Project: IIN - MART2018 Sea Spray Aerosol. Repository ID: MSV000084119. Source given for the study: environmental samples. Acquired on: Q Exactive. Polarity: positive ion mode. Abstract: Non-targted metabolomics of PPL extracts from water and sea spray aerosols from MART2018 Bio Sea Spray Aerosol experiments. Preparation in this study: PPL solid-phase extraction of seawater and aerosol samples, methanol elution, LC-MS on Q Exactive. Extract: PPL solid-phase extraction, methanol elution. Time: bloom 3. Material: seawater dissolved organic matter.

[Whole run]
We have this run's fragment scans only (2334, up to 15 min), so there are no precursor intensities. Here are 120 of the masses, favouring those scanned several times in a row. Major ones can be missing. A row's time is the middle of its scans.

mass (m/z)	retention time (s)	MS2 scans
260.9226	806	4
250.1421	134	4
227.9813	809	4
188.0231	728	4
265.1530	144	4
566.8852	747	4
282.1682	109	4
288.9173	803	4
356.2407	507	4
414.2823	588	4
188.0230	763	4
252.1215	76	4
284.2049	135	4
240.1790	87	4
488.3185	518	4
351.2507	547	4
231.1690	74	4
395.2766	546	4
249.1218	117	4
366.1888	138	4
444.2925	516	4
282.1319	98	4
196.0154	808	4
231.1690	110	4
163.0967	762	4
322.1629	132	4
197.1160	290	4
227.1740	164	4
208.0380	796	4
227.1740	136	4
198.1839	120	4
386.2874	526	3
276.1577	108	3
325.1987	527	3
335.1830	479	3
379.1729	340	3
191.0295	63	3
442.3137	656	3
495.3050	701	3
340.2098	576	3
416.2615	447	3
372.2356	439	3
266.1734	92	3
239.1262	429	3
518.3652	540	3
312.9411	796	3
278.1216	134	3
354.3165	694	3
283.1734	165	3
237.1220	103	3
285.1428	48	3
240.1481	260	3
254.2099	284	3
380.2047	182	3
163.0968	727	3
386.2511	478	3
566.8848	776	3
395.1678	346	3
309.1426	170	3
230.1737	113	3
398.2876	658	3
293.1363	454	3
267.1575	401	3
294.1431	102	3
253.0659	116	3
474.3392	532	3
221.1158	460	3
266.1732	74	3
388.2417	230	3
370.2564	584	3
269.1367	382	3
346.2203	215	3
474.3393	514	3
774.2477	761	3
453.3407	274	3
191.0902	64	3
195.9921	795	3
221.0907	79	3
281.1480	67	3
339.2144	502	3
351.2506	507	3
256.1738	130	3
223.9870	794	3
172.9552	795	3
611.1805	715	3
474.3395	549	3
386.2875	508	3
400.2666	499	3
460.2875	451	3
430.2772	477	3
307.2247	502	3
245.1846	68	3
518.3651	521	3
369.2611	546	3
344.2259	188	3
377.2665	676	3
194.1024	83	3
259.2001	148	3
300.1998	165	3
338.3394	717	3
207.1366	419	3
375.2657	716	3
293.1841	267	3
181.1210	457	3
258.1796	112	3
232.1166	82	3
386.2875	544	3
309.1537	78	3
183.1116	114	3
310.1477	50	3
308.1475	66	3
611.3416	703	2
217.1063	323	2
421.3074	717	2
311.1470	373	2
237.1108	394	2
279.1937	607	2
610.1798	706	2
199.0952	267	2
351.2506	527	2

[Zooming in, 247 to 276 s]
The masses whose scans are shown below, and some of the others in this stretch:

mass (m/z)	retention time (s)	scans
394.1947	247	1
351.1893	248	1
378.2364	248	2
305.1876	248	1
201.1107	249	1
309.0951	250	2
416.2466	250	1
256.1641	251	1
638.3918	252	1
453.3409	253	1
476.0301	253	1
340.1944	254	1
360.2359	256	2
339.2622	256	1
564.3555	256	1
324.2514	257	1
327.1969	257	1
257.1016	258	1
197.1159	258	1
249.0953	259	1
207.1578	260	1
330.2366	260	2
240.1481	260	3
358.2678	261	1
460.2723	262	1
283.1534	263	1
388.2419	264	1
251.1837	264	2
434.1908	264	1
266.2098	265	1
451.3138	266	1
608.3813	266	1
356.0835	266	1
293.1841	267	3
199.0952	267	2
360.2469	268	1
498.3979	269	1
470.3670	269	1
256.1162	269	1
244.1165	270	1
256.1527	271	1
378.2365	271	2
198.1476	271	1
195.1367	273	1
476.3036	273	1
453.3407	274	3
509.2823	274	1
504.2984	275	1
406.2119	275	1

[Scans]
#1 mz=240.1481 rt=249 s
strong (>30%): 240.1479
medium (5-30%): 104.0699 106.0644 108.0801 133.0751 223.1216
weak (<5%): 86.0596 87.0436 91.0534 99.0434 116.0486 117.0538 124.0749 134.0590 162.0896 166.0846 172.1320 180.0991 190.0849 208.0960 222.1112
[M+H]+ of C15H17N3: Ditolylguanidine, Cc1ccccc1N=C(N)Nc1ccccc1C, or an isomer much like it.
Structure candidates for C15H17N3 [M+H]+, most likely first:
  0.41 Ditolylguanidine, Cc1ccccc1N=C(N)Nc1ccccc1C
  0.59 none of these
Assigned peaks:
  240.1479 = precursor
  223.1216 = C15H15N2+
  133.0751 = C8H9N2+
  116.0486 = C8H6N+
  108.0801 = C7H10N+
  106.0644 = C7H8N+

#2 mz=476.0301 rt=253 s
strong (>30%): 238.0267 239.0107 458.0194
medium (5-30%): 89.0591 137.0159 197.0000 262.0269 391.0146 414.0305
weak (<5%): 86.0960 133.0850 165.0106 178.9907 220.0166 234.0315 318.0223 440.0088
Precursor loses H2O to 458.0194. Fragments with one fitting formula: 89.0591 C4H9O2+.

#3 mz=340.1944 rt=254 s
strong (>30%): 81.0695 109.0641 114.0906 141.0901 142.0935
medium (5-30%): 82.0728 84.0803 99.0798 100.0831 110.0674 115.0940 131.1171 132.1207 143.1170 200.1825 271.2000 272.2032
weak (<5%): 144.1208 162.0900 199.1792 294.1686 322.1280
Fragments with one fitting formula: 143.1170 C7H15N2O+, 141.0901 C8H13O2+, 131.1171 C6H15N2O+, 114.0906 C6H12NO+, 109.0641 C7H9O+, 99.0798 C6H11O+, 84.0803 C5H10N+, 81.0695 C6H9+.

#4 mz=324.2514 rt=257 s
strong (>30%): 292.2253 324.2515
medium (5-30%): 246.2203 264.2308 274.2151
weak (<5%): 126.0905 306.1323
C19H34NO3+; most likely C19H33NO3 as [M+H]+. No structure assigned.
Assigned peaks:
  324.2515 = precursor
  292.2253 = C18H30NO2+
  274.2151 = C18H28NO+
  264.2308 = C17H30NO+
  246.2203 = C17H28N+
  126.0905 = C7H12NO+

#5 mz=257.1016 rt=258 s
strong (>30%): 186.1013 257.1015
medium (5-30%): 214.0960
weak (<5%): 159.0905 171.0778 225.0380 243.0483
Likely Lumiflavin, Cc1cc2nc3c(O)nc(=O)nc-3n(C)c2cc1C (C13H12N4O2, [M+H]+).
Structure candidates for C13H12N4O2 [M+H]+, most likely first:
  0.81 Lumiflavin, Cc1cc2nc3c(O)nc(=O)nc-3n(C)c2cc1C
  0.19 none of these
Assigned peaks:
  257.1015 = precursor
  214.0960 = C12H12N3O+
  186.1013 = C11H12N3+

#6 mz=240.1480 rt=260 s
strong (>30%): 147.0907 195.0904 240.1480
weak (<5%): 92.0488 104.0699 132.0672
C15H18N3+; most likely C15H17N3 as [M+H]+. No structure assigned.
Structure candidates for C15H17N3 [M+H]+, most likely first:
  0.43 1,1-dimethyl-2,3-diphenylguanidine, CN(C)C(=Nc1ccccc1)Nc1ccccc1
  0.57 none of these
Assigned peaks:
  240.1480 = precursor
  195.0904 = C13H11N2+
  147.0907 = C9H11N2+
  92.0488 = C6H6N+

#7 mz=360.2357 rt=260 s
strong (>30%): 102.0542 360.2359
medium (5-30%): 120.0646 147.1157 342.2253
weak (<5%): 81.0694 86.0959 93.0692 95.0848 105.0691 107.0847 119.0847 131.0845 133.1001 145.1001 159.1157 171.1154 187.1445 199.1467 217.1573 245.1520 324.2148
C18H34NO6+; most likely C18H33NO6 as [M+H]+. No structure assigned.
Assigned peaks:
  360.2359 = precursor
  342.2253 = C18H32NO5+
  324.2148 = C18H30NO4+
  217.1573 = C15H21O+
  199.1467 = C15H19+
  171.1154 = C13H15+
  159.1157 = C12H15+
  147.1157 = C11H15+
  145.1001 = C11H13+
  133.1001 = C10H13+
  131.0845 = C10H11+
  120.0646 = C4H10NO3+
  119.0847 = C9H11+
  107.0847 = C8H11+
  105.0691 = C8H9+
  102.0542 = C4H8NO2+
  95.0848 = C7H11+
  93.0692 = C7H9+
  86.0959 = C5H12N+
  81.0694 = C6H9+

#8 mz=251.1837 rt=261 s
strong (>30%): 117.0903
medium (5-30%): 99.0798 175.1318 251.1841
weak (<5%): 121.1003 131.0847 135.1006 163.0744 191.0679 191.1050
C12H27O5+; most likely C12H26O5 as [M+H]+. No structure assigned.
Assigned peaks:
  251.1841 = precursor
  175.1318 = C9H19O3+
  121.1003 = C9H13+
  117.0903 = C6H13O2+
  99.0798 = C6H11O+

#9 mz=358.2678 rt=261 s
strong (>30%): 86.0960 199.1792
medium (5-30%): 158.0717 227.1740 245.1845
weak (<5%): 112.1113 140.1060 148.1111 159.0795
C18H36N3O4+; most likely C18H35N3O4 as [M+H]+. No structure assigned.
Structure candidates for C18H35N3O4 [M+H]+, most likely first:
  0.15 Leu-leu-leu, CC(C)CC(N)C(=O)NC(CC(C)C)C(=O)NC(CC(C)C)C(=O)O
  0.04 Ile-Ile-Ile, CCC(C)C(N)C(=O)NC(C(=O)NC(C(=O)O)C(C)CC)C(C)CC
  0.81 none of these
Assigned peaks:
  245.1845 = C12H25N2O3+
  227.1740 = C12H23N2O2+
  199.1792 = C11H23N2O+
  158.0717 = C11H10O+•
  140.1060 = C8H14NO+
  86.0960 = C5H12N+

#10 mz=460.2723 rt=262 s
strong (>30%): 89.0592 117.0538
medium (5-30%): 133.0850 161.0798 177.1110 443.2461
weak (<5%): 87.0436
Likely COC(=O)COCCOCCOCCOCCOCCOCCOCCOCCO (C19H38O11, [M+NH4]+).
Structure candidates for C19H38O11 [M+NH4]+, most likely first:
  0.74 COC(=O)COCCOCCOCCOCCOCCOCCOCCOCCO
  0.05 O=C(O)CCOCCOCCOCCOCCOCCOCCOCCOCCO
  0.21 none of these
Assigned peaks:
  443.2461 = C19H39O11+
  177.1110 = C8H17O4+ (*CCOCCOCCOCCO)
  161.0798 = C7H13O4+
  133.0850 = C6H13O3+ (*CCOCCOCCO)
  117.0538 = C5H9O3+
  89.0592 = C4H9O2+ (*CCOCCO)

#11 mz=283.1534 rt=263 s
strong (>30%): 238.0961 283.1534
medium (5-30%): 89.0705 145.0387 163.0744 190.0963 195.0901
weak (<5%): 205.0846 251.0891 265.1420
Likely calcium adduct ion: CaC10H26N3O2Na+.

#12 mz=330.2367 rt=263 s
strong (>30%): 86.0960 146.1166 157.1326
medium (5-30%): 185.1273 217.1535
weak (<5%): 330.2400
C16H32N3O4+; most likely C16H31N3O4 as [M+H]+. No structure assigned. Likely class: Polypeptides.
Assigned peaks:
  330.2400 = precursor
  217.1535 = C10H21N2O3+
  185.1273 = C9H17N2O2+
  157.1326 = C8H17N2O+
  146.1166 = C7H16NO2+
  86.0960 = C5H12N+

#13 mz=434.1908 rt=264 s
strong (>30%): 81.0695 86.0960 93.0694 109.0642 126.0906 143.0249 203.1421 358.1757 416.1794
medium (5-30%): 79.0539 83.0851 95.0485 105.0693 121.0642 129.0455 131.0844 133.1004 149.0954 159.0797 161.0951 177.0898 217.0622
Ranked ion formulas (unconfirmed): C19H33NO8P+, score 0.88. Top candidate: [M+H]+ of C19H32NO8P. Under C19H33NO8P+: fragments: 416.1794 C19H31NO7P+, 358.1757 C17H29NO5P+, 203.1421 C14H19O+, 177.0898 C11H13O2+, 161.0951 C11H13O+, 159.0797 C11H11O+, 149.0954 C10H13O+, 133.1004 C10H13+, 131.0844 C10H11+, 126.0906 C7H12NO+, 121.0642 C8H9O+, 109.0642 C7H9O+, 105.0693 C8H9+, 95.0485 C6H7O+, 93.0694 C7H9+, 86.0960 C5H12N+, 83.0851 C6H11+, 81.0695 C6H9+, 79.0539 C6H7+. Precursor loses H2O to 416.1794.

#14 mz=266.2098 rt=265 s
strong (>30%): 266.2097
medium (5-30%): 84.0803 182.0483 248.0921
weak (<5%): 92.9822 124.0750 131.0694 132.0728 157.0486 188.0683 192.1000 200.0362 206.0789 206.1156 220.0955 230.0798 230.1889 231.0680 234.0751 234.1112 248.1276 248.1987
Tentative composition C16H28NO2+. This spectrum alone may not be enough to confirm it.

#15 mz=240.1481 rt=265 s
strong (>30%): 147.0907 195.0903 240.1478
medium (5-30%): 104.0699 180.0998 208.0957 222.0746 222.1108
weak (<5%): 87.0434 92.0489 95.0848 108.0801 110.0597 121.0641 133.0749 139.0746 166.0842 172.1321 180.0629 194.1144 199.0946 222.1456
Ranked ion formulas (unconfirmed): C15H18N3+, score 0.29. Precursor loses C2H7N to 195.0903. Fragments with one fitting formula: 147.0907 C9H11N2+, 133.0749 C8H9N2+, 108.0801 C7H10N+, 104.0699 C4H10NO2+, 95.0848 C7H11+, 92.0489 C6H6N+.

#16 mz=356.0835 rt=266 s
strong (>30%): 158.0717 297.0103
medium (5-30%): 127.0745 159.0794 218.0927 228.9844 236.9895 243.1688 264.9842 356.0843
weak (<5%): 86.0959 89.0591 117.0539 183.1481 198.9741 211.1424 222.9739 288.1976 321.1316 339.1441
Ranked ion formulas (unconfirmed): C11H19ClN3O8+, score 0.08. Precursor loses C3H9N to 297.0103. Fragments with one fitting formula: 127.0745 C7H11O2+.

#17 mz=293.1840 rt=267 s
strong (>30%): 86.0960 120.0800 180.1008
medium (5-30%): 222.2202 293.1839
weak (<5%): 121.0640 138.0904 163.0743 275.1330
Tentatively COC(=O)C(Cc1ccccc1)NC(=O)C(N)CC(C)C or a related isomer (C16H24N2O3, [M+H]+). Likely class: Carboxylic acids and derivatives.
Structure candidates for C16H24N2O3 [M+H]+, most likely first:
  0.39 COC(=O)C(Cc1ccccc1)NC(=O)C(N)CC(C)C
  0.61 none of these
Assigned peaks:
  293.1839 = precursor
  180.1008 = C10H14NO2+
  163.0743 = C10H11O2+
  138.0904 = C8H12NO+
  120.0800 = C8H10N+
  86.0960 = C5H12N+

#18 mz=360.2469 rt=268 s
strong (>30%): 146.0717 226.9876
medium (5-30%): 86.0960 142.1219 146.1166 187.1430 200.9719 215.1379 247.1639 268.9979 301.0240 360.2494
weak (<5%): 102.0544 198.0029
Fragments with one fitting formula: 146.1166 C7H16NO2+, 142.1219 C8H16NO+, 86.0960 C5H12N+. Often a marker: 86.0960 (leucine or isoleucine immonium); isomers are possible.

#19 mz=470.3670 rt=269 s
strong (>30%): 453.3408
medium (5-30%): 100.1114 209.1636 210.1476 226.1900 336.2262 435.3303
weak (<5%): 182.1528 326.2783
Tentatively O=C1CCCCC(=O)NCCCCCCNC(=O)CCCCC(=O)NCCCCCCN1 (C24H44N4O4, [M+NH4]+).
Structure candidates for C24H44N4O4 [M+NH4]+, most likely first:
  0.68 O=C1CCCCC(=O)NCCCCCCNC(=O)CCCCC(=O)NCCCCCCN1
  0.32 none of these
Assigned peaks:
  453.3408 = C24H45N4O4+
  435.3303 = C24H43N4O3+
  226.1900 = C12H24N3O+
  210.1476 = C12H20NO2+
  209.1636 = C12H21N2O+
  182.1528 = C11H20NO+
  100.1114 = C6H14N+

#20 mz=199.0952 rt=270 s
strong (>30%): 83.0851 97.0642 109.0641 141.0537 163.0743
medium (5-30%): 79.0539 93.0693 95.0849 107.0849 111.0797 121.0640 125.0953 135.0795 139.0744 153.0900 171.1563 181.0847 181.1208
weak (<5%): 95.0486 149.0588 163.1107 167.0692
Ion formula C10H15O4+; adduct and structure open.
Assigned peaks:
  181.0847 = C10H13O3+
  167.0692 = C9H11O3+
  163.0743 = C10H11O2+
  153.0900 = C9H13O2+
  149.0588 = C9H9O2+
  141.0537 = C7H9O3+
  139.0744 = C8H11O2+
  135.0795 = C9H11O+
  125.0953 = C8H13O+
  121.0640 = C8H9O+
  111.0797 = C7H11O+
  109.0641 = C7H9O+
  107.0849 = C8H11+
  97.0642 = C6H9O+
  95.0849 = C7H11+
  95.0486 = C6H7O+
  93.0693 = C7H9+
  83.0851 = C6H11+
  79.0539 = C6H7+

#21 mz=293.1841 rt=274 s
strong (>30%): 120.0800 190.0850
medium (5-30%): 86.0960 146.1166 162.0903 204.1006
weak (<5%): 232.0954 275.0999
Ion formula C16H25N2O3+; adduct and structure open.
Assigned peaks:
  204.1006 = C12H14NO2+
  190.0850 = C11H12NO2+
  162.0903 = C10H12NO+
  146.1166 = C7H16NO2+
  120.0800 = C8H10N+
  86.0960 = C5H12N+

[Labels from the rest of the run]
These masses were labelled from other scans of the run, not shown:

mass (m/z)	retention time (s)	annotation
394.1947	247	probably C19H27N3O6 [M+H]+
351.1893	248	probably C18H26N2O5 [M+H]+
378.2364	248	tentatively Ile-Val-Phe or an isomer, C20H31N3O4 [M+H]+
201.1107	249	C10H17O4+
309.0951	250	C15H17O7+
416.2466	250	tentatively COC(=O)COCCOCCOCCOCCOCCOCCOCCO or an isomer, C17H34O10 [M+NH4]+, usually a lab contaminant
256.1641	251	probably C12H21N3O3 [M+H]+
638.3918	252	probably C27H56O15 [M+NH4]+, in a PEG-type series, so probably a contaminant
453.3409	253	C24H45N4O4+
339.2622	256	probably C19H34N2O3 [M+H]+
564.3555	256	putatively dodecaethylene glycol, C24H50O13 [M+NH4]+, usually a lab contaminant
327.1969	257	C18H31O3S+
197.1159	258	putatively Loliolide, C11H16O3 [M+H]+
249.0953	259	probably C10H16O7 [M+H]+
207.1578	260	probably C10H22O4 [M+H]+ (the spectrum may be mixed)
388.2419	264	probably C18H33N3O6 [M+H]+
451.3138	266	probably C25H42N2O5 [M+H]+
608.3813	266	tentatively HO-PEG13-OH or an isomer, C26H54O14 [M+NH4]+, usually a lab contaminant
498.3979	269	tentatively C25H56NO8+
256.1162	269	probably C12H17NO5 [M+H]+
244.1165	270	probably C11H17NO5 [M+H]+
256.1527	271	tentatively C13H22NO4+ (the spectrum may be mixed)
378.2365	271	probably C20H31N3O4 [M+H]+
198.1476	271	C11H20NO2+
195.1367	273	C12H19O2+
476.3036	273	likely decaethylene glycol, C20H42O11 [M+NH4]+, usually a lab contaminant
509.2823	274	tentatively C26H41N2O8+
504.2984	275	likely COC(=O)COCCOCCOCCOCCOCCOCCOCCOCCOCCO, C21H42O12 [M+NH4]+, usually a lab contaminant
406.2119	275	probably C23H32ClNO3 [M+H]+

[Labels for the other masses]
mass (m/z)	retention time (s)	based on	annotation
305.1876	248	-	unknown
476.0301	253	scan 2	unknown
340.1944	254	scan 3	unknown
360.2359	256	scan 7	probably C18H33NO6 [M+H]+
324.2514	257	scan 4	probably C19H33NO3 [M+H]+
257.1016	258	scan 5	likely Lumiflavin, C13H12N4O2 [M+H]+
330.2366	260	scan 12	probably C16H31N3O4 [M+H]+
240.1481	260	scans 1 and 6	Ditolylguanidine or an isomer, C15H17N3 [M+H]+, usually a lab contaminant
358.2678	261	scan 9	probably C18H35N3O4 [M+H]+
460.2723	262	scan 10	likely COC(=O)COCCOCCOCCOCCOCCOCCOCCOCCO, C19H38O11 [M+NH4]+, usually a lab contaminant
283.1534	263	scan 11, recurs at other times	probably a calcium adduct ion (perhaps background, or a peak's tail)
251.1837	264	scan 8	probably C12H26O5 [M+H]+
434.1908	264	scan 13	unknown
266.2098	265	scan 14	tentatively C16H28NO2+
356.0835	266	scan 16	unknown
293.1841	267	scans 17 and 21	tentatively COC(=O)C(Cc1ccccc1)NC(=O)C(N)CC(C)C or an isomer, C16H24N2O3 [M+H]+
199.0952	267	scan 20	C10H15O4+
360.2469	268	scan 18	unknown
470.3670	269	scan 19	tentatively O=C1CCCCC(=O)NCCCCCCNC(=O)CCCCC(=O)NCCCCCCN1, C24H44N4O4 [M+NH4]+, usually a lab contaminant
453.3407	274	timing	probably [M+H]+ of the molecule that gives 470.3670 (tentatively O=C1CCCCC(=O)NCCCCCCNC(=O)CCCCC(=O)NCCCCCCN1), usually a lab contaminant

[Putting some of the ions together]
- At 269 s, 2 masses probably come from one molecule, tentatively O=C1CCCCC(=O)NCCCCCCNC(=O)CCCCC(=O)NCCCCCCN1 (C24H44N4O4), usually a lab contaminant: 470.3670 [M+NH4]+ and 453.3407 [M+H]+.